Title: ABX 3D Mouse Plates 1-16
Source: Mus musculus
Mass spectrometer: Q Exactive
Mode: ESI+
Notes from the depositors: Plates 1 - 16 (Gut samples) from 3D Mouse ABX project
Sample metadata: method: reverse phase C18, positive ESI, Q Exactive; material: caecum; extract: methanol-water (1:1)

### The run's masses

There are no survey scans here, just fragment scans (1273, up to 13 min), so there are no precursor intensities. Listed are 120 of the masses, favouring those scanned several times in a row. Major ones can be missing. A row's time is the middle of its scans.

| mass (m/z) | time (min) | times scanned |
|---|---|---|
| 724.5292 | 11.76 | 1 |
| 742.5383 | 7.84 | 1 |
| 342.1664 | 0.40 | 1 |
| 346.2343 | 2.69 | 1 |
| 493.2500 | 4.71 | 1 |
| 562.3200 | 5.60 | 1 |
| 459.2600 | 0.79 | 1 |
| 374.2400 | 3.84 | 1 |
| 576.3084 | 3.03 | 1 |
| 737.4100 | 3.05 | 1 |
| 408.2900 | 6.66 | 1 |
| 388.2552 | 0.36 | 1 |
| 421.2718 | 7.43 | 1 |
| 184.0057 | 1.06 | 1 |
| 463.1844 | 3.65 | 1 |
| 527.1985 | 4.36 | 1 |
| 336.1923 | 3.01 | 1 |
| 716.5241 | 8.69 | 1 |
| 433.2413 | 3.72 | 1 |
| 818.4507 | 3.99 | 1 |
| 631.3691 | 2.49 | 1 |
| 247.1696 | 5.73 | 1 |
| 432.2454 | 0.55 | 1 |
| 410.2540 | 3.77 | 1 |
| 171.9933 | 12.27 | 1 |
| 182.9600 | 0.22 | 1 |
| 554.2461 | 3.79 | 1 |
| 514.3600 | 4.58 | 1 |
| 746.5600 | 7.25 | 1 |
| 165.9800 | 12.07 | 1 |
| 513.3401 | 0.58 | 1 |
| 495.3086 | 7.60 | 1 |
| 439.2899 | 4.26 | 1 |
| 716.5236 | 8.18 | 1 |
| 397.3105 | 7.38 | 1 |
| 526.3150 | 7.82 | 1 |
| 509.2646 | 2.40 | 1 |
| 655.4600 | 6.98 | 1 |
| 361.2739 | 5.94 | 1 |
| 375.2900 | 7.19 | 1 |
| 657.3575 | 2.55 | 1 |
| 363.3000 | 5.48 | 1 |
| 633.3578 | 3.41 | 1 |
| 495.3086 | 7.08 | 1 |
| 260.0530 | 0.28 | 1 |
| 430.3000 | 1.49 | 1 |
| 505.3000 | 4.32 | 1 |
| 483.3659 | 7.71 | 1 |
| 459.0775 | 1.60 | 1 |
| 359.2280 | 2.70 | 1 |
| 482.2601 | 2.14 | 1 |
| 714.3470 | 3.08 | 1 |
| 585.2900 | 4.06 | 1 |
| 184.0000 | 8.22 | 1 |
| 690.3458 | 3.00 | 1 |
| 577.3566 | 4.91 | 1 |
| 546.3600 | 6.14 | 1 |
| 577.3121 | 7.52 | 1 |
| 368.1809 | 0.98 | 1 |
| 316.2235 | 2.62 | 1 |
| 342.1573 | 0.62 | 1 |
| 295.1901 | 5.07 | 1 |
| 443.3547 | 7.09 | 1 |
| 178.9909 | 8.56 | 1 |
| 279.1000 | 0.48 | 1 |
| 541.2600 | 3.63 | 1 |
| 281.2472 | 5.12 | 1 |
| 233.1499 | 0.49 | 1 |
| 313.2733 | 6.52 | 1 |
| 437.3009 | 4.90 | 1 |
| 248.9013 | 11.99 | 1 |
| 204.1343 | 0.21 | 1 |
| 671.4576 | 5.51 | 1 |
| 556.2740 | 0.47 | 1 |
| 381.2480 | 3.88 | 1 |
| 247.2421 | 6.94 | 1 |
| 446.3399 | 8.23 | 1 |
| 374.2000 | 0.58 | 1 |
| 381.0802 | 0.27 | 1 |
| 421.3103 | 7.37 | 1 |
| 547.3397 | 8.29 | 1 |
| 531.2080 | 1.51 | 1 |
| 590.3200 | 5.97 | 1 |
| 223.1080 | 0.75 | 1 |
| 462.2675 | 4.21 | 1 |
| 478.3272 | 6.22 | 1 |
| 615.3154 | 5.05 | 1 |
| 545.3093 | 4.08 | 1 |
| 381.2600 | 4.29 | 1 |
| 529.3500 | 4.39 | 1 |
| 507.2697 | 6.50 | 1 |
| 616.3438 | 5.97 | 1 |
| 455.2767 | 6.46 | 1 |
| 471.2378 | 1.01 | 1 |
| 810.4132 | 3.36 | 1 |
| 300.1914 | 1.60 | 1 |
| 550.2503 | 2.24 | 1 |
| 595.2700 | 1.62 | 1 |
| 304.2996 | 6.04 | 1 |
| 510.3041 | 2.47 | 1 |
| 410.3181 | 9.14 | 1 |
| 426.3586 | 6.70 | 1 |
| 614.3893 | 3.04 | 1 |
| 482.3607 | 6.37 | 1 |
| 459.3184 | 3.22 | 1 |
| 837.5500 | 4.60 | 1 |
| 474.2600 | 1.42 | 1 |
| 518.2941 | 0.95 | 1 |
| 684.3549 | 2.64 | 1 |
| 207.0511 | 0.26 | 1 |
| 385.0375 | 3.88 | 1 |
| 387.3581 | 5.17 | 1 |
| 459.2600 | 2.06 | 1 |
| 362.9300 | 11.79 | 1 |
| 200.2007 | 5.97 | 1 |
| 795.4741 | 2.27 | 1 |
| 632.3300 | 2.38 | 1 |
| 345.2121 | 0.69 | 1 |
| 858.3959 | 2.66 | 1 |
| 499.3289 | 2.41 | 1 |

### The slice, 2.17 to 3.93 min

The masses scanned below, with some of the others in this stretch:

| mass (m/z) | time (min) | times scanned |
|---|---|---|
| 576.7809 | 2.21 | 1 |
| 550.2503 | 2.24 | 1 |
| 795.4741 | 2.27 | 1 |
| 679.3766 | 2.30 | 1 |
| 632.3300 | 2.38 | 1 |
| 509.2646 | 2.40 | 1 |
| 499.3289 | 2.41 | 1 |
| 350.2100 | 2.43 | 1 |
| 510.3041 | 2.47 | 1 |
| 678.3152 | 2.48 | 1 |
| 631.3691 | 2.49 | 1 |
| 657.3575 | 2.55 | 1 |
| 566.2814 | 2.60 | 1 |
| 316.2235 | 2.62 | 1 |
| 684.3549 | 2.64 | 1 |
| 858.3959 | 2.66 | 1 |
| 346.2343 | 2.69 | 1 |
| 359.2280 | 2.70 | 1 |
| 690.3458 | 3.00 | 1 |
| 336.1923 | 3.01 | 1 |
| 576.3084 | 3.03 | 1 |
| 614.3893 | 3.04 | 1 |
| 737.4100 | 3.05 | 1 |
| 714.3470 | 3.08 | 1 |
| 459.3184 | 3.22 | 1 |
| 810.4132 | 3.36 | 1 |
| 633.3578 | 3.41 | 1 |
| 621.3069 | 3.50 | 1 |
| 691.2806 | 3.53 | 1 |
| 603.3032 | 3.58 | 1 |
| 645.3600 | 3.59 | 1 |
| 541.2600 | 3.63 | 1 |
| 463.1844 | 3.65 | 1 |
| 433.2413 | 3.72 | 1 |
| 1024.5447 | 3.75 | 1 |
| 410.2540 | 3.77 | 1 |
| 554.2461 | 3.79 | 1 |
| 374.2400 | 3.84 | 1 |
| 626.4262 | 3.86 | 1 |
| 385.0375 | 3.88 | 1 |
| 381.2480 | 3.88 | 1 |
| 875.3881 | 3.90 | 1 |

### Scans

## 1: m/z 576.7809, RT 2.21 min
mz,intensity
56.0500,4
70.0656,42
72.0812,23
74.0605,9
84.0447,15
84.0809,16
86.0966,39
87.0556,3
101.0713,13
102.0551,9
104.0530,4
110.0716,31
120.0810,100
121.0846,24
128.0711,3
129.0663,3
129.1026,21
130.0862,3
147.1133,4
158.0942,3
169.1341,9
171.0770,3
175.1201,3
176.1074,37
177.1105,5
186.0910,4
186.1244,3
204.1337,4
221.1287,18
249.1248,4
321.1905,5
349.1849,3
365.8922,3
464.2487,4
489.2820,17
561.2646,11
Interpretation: Fragments with one fitting formula: 169.1341 C9H17N2O+, 129.1026 C6H13N2O+, 120.0810 C8H10N+, 110.0716 C5H8N3+, 102.0551 C4H8NO2+, 101.0713 C4H9N2O+, 86.0966 C5H12N+, 84.0809 C5H10N+, 84.0447 C4H6NO+, 74.0605 C3H8NO+, 72.0812 C4H10N+, 70.0656 C4H8N+. Often a marker: 120.0810 (phenylalanine immonium), 110.0716 (histidine immonium), 86.0966 (leucine or isoleucine immonium); isomers are possible.

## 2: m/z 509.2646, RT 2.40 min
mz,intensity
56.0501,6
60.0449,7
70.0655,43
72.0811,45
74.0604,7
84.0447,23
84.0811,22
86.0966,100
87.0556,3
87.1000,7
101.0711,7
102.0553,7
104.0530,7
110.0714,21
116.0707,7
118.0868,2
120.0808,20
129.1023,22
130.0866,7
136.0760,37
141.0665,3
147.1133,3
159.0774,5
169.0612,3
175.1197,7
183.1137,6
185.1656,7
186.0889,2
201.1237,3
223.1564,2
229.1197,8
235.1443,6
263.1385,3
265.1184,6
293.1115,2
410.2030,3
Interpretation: Fragments with one fitting formula: 136.0760 C8H10NO+, 130.0866 C6H12NO2+, 129.1023 C6H13N2O+, 120.0808 C8H10N+, 116.0707 C5H10NO2+, 110.0714 C5H8N3+, 102.0553 C4H8NO2+, 101.0711 C4H9N2O+, 86.0966 C5H12N+, 84.0811 C5H10N+, 84.0447 C4H6NO+, 74.0604 C3H8NO+, 72.0811 C4H10N+, 70.0655 C4H8N+, 60.0449 C2H6NO+, 56.0501 C3H6N+. Often a marker: 136.0760 (tyrosine immonium), 120.0808 (phenylalanine immonium), 110.0714 (histidine immonium); isomers are possible.

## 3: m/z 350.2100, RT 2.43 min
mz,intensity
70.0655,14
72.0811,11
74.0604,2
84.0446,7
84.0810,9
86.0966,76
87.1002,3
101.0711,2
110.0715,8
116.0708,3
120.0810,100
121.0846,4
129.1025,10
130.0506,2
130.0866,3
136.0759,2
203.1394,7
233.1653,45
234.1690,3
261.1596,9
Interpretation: Fragments with one fitting formula: 129.1025 C6H13N2O+, 120.0810 C8H10N+, 110.0715 C5H8N3+, 86.0966 C5H12N+, 84.0810 C5H10N+, 84.0446 C4H6NO+, 72.0811 C4H10N+, 70.0655 C4H8N+. Often a marker: 120.0810 (phenylalanine immonium), 86.0966 (leucine or isoleucine immonium); isomers are possible.

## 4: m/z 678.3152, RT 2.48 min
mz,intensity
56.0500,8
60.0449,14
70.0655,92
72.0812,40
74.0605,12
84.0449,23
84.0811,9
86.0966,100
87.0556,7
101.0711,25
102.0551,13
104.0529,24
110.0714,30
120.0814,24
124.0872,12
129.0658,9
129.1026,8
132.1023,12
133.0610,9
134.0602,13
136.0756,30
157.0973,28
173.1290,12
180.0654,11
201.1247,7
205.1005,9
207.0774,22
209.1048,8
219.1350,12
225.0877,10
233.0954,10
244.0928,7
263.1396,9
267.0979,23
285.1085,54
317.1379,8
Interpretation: Fragments with one fitting formula: 173.1290 C8H17N2O2+, 157.0973 C7H13N2O2+, 136.0756 C8H10NO+, 132.1023 C6H14NO2+, 129.1026 C6H13N2O+, 129.0658 C5H9N2O2+, 124.0872 C6H10N3+, 120.0814 C8H10N+, 110.0714 C5H8N3+, 102.0551 C4H8NO2+, 101.0711 C4H9N2O+, 87.0556 C3H7N2O+, 86.0966 C5H12N+, 84.0811 C5H10N+, 84.0449 C4H6NO+, 74.0605 C3H8NO+, 72.0812 C4H10N+, 70.0655 C4H8N+, 60.0449 C2H6NO+, 56.0500 C3H6N+. Often a marker: 136.0756 (tyrosine immonium), 120.0814 (phenylalanine immonium), 110.0714 (histidine immonium); isomers are possible.

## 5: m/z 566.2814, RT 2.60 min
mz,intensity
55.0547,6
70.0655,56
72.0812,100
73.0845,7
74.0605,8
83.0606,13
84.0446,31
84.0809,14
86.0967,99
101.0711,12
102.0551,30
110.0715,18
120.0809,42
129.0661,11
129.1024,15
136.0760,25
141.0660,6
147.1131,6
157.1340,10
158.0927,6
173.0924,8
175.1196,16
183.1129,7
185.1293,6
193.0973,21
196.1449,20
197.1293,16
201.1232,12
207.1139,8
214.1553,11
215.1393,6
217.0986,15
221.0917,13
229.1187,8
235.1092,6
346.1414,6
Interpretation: C26H40N5O9+; most likely C26H39N5O9 as [M+H]+. No structure assigned. This scan alone may not settle the call.
Peak formulas, by exact mass: 229.1187 C10H17N2O4+ | 221.0917 C11H13N2O3+ | 215.1393 C10H19N2O3+ | 214.1553 C10H20N3O2+ | 207.1139 C11H15N2O2+ | 201.1232 C9H17N2O3+ | 197.1293 C10H17N2O2+ | 196.1449 C10H18N3O+ | 193.0973 C10H13N2O2+ | 185.1293 C9H17N2O2+ | 183.1129 C9H15N2O2+ | 175.1196 C6H15N4O2+ | 173.0924 C7H13N2O3+ | 158.0927 C6H12N3O2+ | 157.1340 C8H17N2O+ | 147.1131 C6H15N2O2+ | 141.0660 C6H9N2O2+ | 136.0760 C8H10NO+ | 129.1024 C6H13N2O+ | 129.0661 C5H9N2O2+ | 120.0809 C8H10N+ | 110.0715 C5H8N3+ | 102.0551 C4H8NO2+ | 101.0711 C4H9N2O+ | 86.0967 C5H12N+ | 84.0809 C5H10N+ | 84.0446 C4H6NO+ | 83.0606 C4H7N2+ | 74.0605 C3H8NO+ | 72.0812 C4H10N+ | 70.0655 C4H8N+ | 55.0547 C4H7+
Candidates for C26H39N5O9 [M+H]+, with the chance of each: CC(C)C(NC(=O)C(NC(=O)C(CCC(=O)O)NC(=O)C(Cc1ccc(O)cc1)NC(=O)CN)C(C)C)C(=O)O (in silico) (10%) | other (90%)

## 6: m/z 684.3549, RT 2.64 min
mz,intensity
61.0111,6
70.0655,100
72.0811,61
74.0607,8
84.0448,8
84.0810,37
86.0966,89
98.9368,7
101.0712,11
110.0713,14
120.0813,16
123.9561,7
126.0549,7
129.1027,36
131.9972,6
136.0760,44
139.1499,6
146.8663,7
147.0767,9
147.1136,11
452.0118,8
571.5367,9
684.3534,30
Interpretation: Fragments with one fitting formula: 147.1136 C6H15N2O2+, 147.0767 C5H11N2O3+, 136.0760 C8H10NO+, 129.1027 C6H13N2O+, 126.0549 C6H8NO2+, 120.0813 C8H10N+, 110.0713 C5H8N3+, 101.0712 C4H9N2O+, 86.0966 C5H12N+, 84.0810 C5H10N+, 84.0448 C4H6NO+, 74.0607 C3H8NO+, 72.0811 C4H10N+, 70.0655 C4H8N+. Often a marker: 136.0760 (tyrosine immonium), 120.0813 (phenylalanine immonium), 86.0966 (leucine or isoleucine immonium); isomers are possible. Candidate ion formulas, none certain: C29H54N3O15+, score 0.11.

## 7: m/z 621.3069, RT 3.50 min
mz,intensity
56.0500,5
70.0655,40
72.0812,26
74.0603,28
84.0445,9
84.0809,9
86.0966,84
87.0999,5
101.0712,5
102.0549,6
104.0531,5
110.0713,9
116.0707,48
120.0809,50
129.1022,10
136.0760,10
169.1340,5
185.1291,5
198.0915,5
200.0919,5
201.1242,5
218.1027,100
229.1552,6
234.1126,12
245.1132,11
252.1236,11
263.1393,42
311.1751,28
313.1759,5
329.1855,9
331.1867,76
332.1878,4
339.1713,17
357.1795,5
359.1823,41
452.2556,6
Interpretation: Fragments with one fitting formula: 136.0760 C8H10NO+, 129.1022 C6H13N2O+, 120.0809 C8H10N+, 116.0707 C5H10NO2+, 110.0713 C5H8N3+, 102.0549 C4H8NO2+, 86.0966 C5H12N+, 84.0809 C5H10N+, 84.0445 C4H6NO+, 74.0603 C3H8NO+, 72.0812 C4H10N+, 70.0655 C4H8N+, 56.0500 C3H6N+. Often a marker: 120.0809 (phenylalanine immonium), 86.0966 (leucine or isoleucine immonium), 70.0655 (proline immonium); isomers are possible.

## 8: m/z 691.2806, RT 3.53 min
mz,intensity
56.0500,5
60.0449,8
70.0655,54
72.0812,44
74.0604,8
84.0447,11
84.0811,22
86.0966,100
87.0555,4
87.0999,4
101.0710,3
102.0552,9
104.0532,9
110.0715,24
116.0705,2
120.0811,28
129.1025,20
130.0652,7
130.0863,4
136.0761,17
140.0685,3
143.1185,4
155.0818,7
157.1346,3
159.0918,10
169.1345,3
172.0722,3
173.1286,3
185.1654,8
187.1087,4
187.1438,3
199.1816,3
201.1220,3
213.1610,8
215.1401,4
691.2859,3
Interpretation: Fragments with one fitting formula: 159.0918 C10H11N2+, 155.0818 C7H11N2O2+, 136.0761 C8H10NO+, 130.0652 C9H8N+, 129.1025 C6H13N2O+, 120.0811 C8H10N+, 110.0715 C5H8N3+, 102.0552 C4H8NO2+, 86.0966 C5H12N+, 84.0811 C5H10N+, 84.0447 C4H6NO+, 74.0604 C3H8NO+, 72.0812 C4H10N+, 70.0655 C4H8N+, 60.0449 C2H6NO+. Often a marker: 136.0761 (tyrosine immonium), 120.0811 (phenylalanine immonium), 110.0715 (histidine immonium); isomers are possible.

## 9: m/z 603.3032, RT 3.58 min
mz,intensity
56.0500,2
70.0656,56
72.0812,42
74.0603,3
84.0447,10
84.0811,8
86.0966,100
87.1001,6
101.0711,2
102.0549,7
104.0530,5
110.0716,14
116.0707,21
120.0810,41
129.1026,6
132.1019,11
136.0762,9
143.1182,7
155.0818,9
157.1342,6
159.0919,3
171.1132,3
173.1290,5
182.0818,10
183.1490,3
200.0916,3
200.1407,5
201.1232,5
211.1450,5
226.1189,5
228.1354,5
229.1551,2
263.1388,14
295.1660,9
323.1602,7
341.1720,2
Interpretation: Ion formula C30H43N4O9+; adduct and structure open. Class: Carboxylic acids and derivatives. This scan alone may not settle the call.
Peak formulas, by exact mass: 323.1602 C16H23N2O5+ | 295.1660 C15H23N2O4+ | 263.1388 C14H19N2O3+ | 228.1354 C10H18N3O3+ | 226.1189 C10H16N3O3+ | 211.1450 C11H19N2O2+ | 201.1232 C9H17N2O3+ | 182.0818 C9H12NO3+ | 173.1290 C8H17N2O2+ | 157.1342 C8H17N2O+ | 155.0818 C7H11N2O2+ | 143.1182 C7H15N2O+ | 136.0762 C8H10NO+ | 132.1019 C6H14NO2+ | 129.1026 C6H13N2O+ | 120.0810 C8H10N+ | 116.0707 C5H10NO2+ | 110.0716 C5H8N3+ | 102.0549 C4H8NO2+ | 86.0966 C5H12N+ | 84.0811 C5H10N+ | 84.0447 C4H6NO+ | 72.0812 C4H10N+ | 70.0656 C4H8N+

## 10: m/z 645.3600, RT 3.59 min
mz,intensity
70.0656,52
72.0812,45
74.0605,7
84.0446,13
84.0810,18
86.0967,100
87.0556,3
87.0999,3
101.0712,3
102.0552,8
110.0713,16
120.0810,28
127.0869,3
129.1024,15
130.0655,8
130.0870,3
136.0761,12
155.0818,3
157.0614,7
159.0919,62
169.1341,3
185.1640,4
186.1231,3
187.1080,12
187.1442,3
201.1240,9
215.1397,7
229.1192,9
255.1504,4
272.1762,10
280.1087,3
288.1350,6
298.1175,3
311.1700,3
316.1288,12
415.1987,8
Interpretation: Fragments with one fitting formula: 159.0919 C10H11N2+, 157.0614 C6H9N2O3+, 136.0761 C8H10NO+, 130.0655 C9H8N+, 129.1024 C6H13N2O+, 120.0810 C8H10N+, 110.0713 C5H8N3+, 102.0552 C4H8NO2+, 86.0967 C5H12N+, 84.0810 C5H10N+, 84.0446 C4H6NO+, 74.0605 C3H8NO+, 72.0812 C4H10N+, 70.0656 C4H8N+. Often a marker: 159.0919 (tryptophan immonium), 120.0810 (phenylalanine immonium), 110.0713 (histidine immonium); isomers are possible.

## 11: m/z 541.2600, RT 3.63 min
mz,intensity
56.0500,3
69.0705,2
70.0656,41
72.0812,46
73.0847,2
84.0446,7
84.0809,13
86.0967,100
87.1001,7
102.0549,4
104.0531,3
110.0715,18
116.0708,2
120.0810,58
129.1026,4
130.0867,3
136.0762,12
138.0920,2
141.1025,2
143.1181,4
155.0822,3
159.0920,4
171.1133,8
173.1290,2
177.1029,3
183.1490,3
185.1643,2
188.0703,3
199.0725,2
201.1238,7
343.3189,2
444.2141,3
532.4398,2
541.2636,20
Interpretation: Fragments with one fitting formula: 171.1133 C8H15N2O2+, 136.0762 C8H10NO+, 120.0810 C8H10N+, 110.0715 C5H8N3+, 86.0967 C5H12N+, 84.0809 C5H10N+, 84.0446 C4H6NO+, 72.0812 C4H10N+, 70.0656 C4H8N+. Often a marker: 120.0810 (phenylalanine immonium), 110.0715 (histidine immonium), 86.0967 (leucine or isoleucine immonium); isomers are possible.

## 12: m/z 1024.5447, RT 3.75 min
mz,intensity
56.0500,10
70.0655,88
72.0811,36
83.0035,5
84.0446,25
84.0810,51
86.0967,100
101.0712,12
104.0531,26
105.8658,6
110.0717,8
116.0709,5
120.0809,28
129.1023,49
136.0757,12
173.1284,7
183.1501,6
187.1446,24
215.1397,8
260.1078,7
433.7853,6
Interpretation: Tentatively CCC(C)C(NC(=O)C(Cc1c[nH]c2ccccc12)NC(=O)C(C)NC(=O)C(CC(C)C)NC(=O)C(CC(C)C)NC(=O)C(N)CO)C(=O)NC(C(=O)NC(CCC(N)=O)C(=O)NC(C)C(=O)O)C(C)O or a related isomer (C47H75N11O13, [M+Na]+). This ion alone may not settle the call.
Peak formulas, by exact mass: 215.1397 C10H19N2O3+ | 187.1446 C9H19N2O2+ | 183.1501 C10H19N2O+ | 173.1284 C8H17N2O2+ | 136.0757 C8H10NO+ | 129.1023 C6H13N2O+ | 120.0809 C8H10N+ | 116.0709 C5H10NO2+ | 110.0717 C5H8N3+ | 101.0712 C4H9N2O+ | 86.0967 C5H12N+ | 84.0810 C5H10N+ | 84.0446 C4H6NO+ | 72.0811 C4H10N+ | 70.0655 C4H8N+ | 56.0500 C3H6N+

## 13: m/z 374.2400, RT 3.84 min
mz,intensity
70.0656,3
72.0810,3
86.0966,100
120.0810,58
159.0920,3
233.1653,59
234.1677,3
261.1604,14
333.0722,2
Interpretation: Fragments with one fitting formula: 120.0810 C8H10N+, 86.0966 C5H12N+. Often a marker: 120.0810 (phenylalanine immonium), 86.0966 (leucine or isoleucine immonium); isomers are possible.

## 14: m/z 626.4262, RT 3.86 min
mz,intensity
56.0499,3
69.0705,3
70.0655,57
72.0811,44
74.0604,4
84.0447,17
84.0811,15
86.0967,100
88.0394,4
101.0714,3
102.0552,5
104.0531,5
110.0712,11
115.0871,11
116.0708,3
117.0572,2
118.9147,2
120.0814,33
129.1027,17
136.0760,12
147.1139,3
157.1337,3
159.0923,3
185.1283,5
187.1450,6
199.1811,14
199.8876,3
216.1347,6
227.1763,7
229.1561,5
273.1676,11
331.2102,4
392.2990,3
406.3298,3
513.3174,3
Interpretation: C30H56N7O7+; most likely C30H55N7O7 as [M+H]+. No structure assigned. This scan alone may not settle the call.
Peak formulas, by exact mass: 331.2102 C13H27N6O4+ | 273.1676 C10H21N6O3+ | 229.1561 C11H21N2O3+ | 227.1763 C12H23N2O2+ | 216.1347 C9H18N3O3+ | 199.1811 C11H23N2O+ | 187.1450 C9H19N2O2+ | 185.1283 C9H17N2O2+ | 136.0760 C8H10NO+ | 129.1027 C6H13N2O+ | 120.0814 C8H10N+ | 115.0871 C5H11N2O+ | 110.0712 C5H8N3+ | 102.0552 C4H8NO2+ | 86.0967 C5H12N+ | 84.0811 C5H10N+ | 84.0447 C4H6NO+ | 74.0604 C3H8NO+ | 72.0811 C4H10N+ | 70.0655 C4H8N+

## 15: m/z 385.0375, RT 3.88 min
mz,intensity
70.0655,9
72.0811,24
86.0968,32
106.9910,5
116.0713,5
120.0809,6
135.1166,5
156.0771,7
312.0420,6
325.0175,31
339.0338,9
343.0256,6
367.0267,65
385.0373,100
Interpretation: Precursor loses H2O to 367.0267, C2H4O2 to 325.0175. Fragments with one fitting formula: 156.0771 C6H10N3O2+, 135.1166 C10H15+, 120.0809 C8H10N+, 116.0713 C5H10NO2+, 86.0968 C5H12N+, 72.0811 C4H10N+, 70.0655 C4H8N+. Often a marker: 86.0968 (leucine or isoleucine immonium); isomers are possible. Candidate ion formulas, none certain: C11H17N2O9S2+, score 0.18.

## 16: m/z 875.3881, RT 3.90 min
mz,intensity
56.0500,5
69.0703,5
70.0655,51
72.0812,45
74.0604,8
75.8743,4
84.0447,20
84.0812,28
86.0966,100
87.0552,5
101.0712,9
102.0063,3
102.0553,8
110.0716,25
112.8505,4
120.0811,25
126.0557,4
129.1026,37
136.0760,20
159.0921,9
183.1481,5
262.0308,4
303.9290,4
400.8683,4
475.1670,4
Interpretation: Fragments with one fitting formula: 159.0921 C10H11N2+, 136.0760 C8H10NO+, 129.1026 C6H13N2O+, 120.0811 C8H10N+, 110.0716 C5H8N3+, 102.0553 C4H8NO2+, 101.0712 C4H9N2O+, 87.0552 C3H7N2O+, 86.0966 C5H12N+, 84.0812 C5H10N+, 84.0447 C4H6NO+, 74.0604 C3H8NO+, 72.0812 C4H10N+, 70.0655 C4H8N+, 56.0500 C3H6N+. Often a marker: 136.0760 (tyrosine immonium), 120.0811 (phenylalanine immonium), 110.0716 (histidine immonium); isomers are possible.

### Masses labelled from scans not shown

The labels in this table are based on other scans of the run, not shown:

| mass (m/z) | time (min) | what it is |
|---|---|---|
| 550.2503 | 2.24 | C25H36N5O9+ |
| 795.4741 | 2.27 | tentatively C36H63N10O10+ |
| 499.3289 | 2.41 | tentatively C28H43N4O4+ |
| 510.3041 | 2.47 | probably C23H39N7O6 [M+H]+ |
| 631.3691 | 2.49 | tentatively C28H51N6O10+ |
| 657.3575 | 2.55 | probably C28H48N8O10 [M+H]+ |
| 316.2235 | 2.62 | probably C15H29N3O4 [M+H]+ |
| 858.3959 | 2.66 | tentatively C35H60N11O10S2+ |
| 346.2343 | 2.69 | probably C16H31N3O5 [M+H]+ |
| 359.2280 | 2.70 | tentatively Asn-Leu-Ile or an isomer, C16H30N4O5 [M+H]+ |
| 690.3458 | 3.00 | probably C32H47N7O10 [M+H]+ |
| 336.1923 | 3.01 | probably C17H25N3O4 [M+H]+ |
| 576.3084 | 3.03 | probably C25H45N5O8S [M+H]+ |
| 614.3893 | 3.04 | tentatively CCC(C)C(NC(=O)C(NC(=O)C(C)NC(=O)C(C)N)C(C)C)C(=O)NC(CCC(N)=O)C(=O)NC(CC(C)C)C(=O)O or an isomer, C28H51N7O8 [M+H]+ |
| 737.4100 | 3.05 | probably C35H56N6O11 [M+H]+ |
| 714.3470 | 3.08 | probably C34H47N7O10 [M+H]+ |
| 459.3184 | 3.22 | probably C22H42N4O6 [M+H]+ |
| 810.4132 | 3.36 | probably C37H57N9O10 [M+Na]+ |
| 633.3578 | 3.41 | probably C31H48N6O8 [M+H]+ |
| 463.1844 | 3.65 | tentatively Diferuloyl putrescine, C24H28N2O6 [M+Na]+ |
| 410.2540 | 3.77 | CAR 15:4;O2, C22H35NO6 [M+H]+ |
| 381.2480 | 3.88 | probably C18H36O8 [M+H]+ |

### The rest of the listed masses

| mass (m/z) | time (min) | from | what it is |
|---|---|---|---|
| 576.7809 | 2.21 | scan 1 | unknown |
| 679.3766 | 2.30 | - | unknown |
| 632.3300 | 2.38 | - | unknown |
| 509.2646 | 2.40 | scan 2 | unknown |
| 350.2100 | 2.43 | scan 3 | unknown |
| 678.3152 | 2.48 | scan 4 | unknown |
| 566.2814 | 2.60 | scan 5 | probably C26H39N5O9 [M+H]+ |
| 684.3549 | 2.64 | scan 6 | unknown |
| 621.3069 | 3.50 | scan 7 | unknown |
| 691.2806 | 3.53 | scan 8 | unknown |
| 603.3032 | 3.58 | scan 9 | probably C30H43N4O9+ |
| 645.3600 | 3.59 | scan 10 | unknown |
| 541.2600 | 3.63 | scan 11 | unknown |
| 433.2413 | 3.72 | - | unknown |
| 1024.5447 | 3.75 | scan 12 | tentatively CCC(C)C(NC(=O)C(Cc1c[nH]c2ccccc12)NC(=O)C(C)NC(=O)C(CC(C)C)NC(=O)C(CC(C)C)NC(=O)C(N)CO)C(=O)NC(C(=O)NC(CCC(N)=O)C(=O)NC(C)C(=O)O)C(C)O or an isomer, C47H75N11O13 [M+Na]+ |
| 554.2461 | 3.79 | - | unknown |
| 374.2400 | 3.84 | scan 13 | unknown |
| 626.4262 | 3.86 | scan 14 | probably C30H55N7O7 [M+H]+ |
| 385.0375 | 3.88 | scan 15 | unknown |
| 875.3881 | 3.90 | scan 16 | unknown |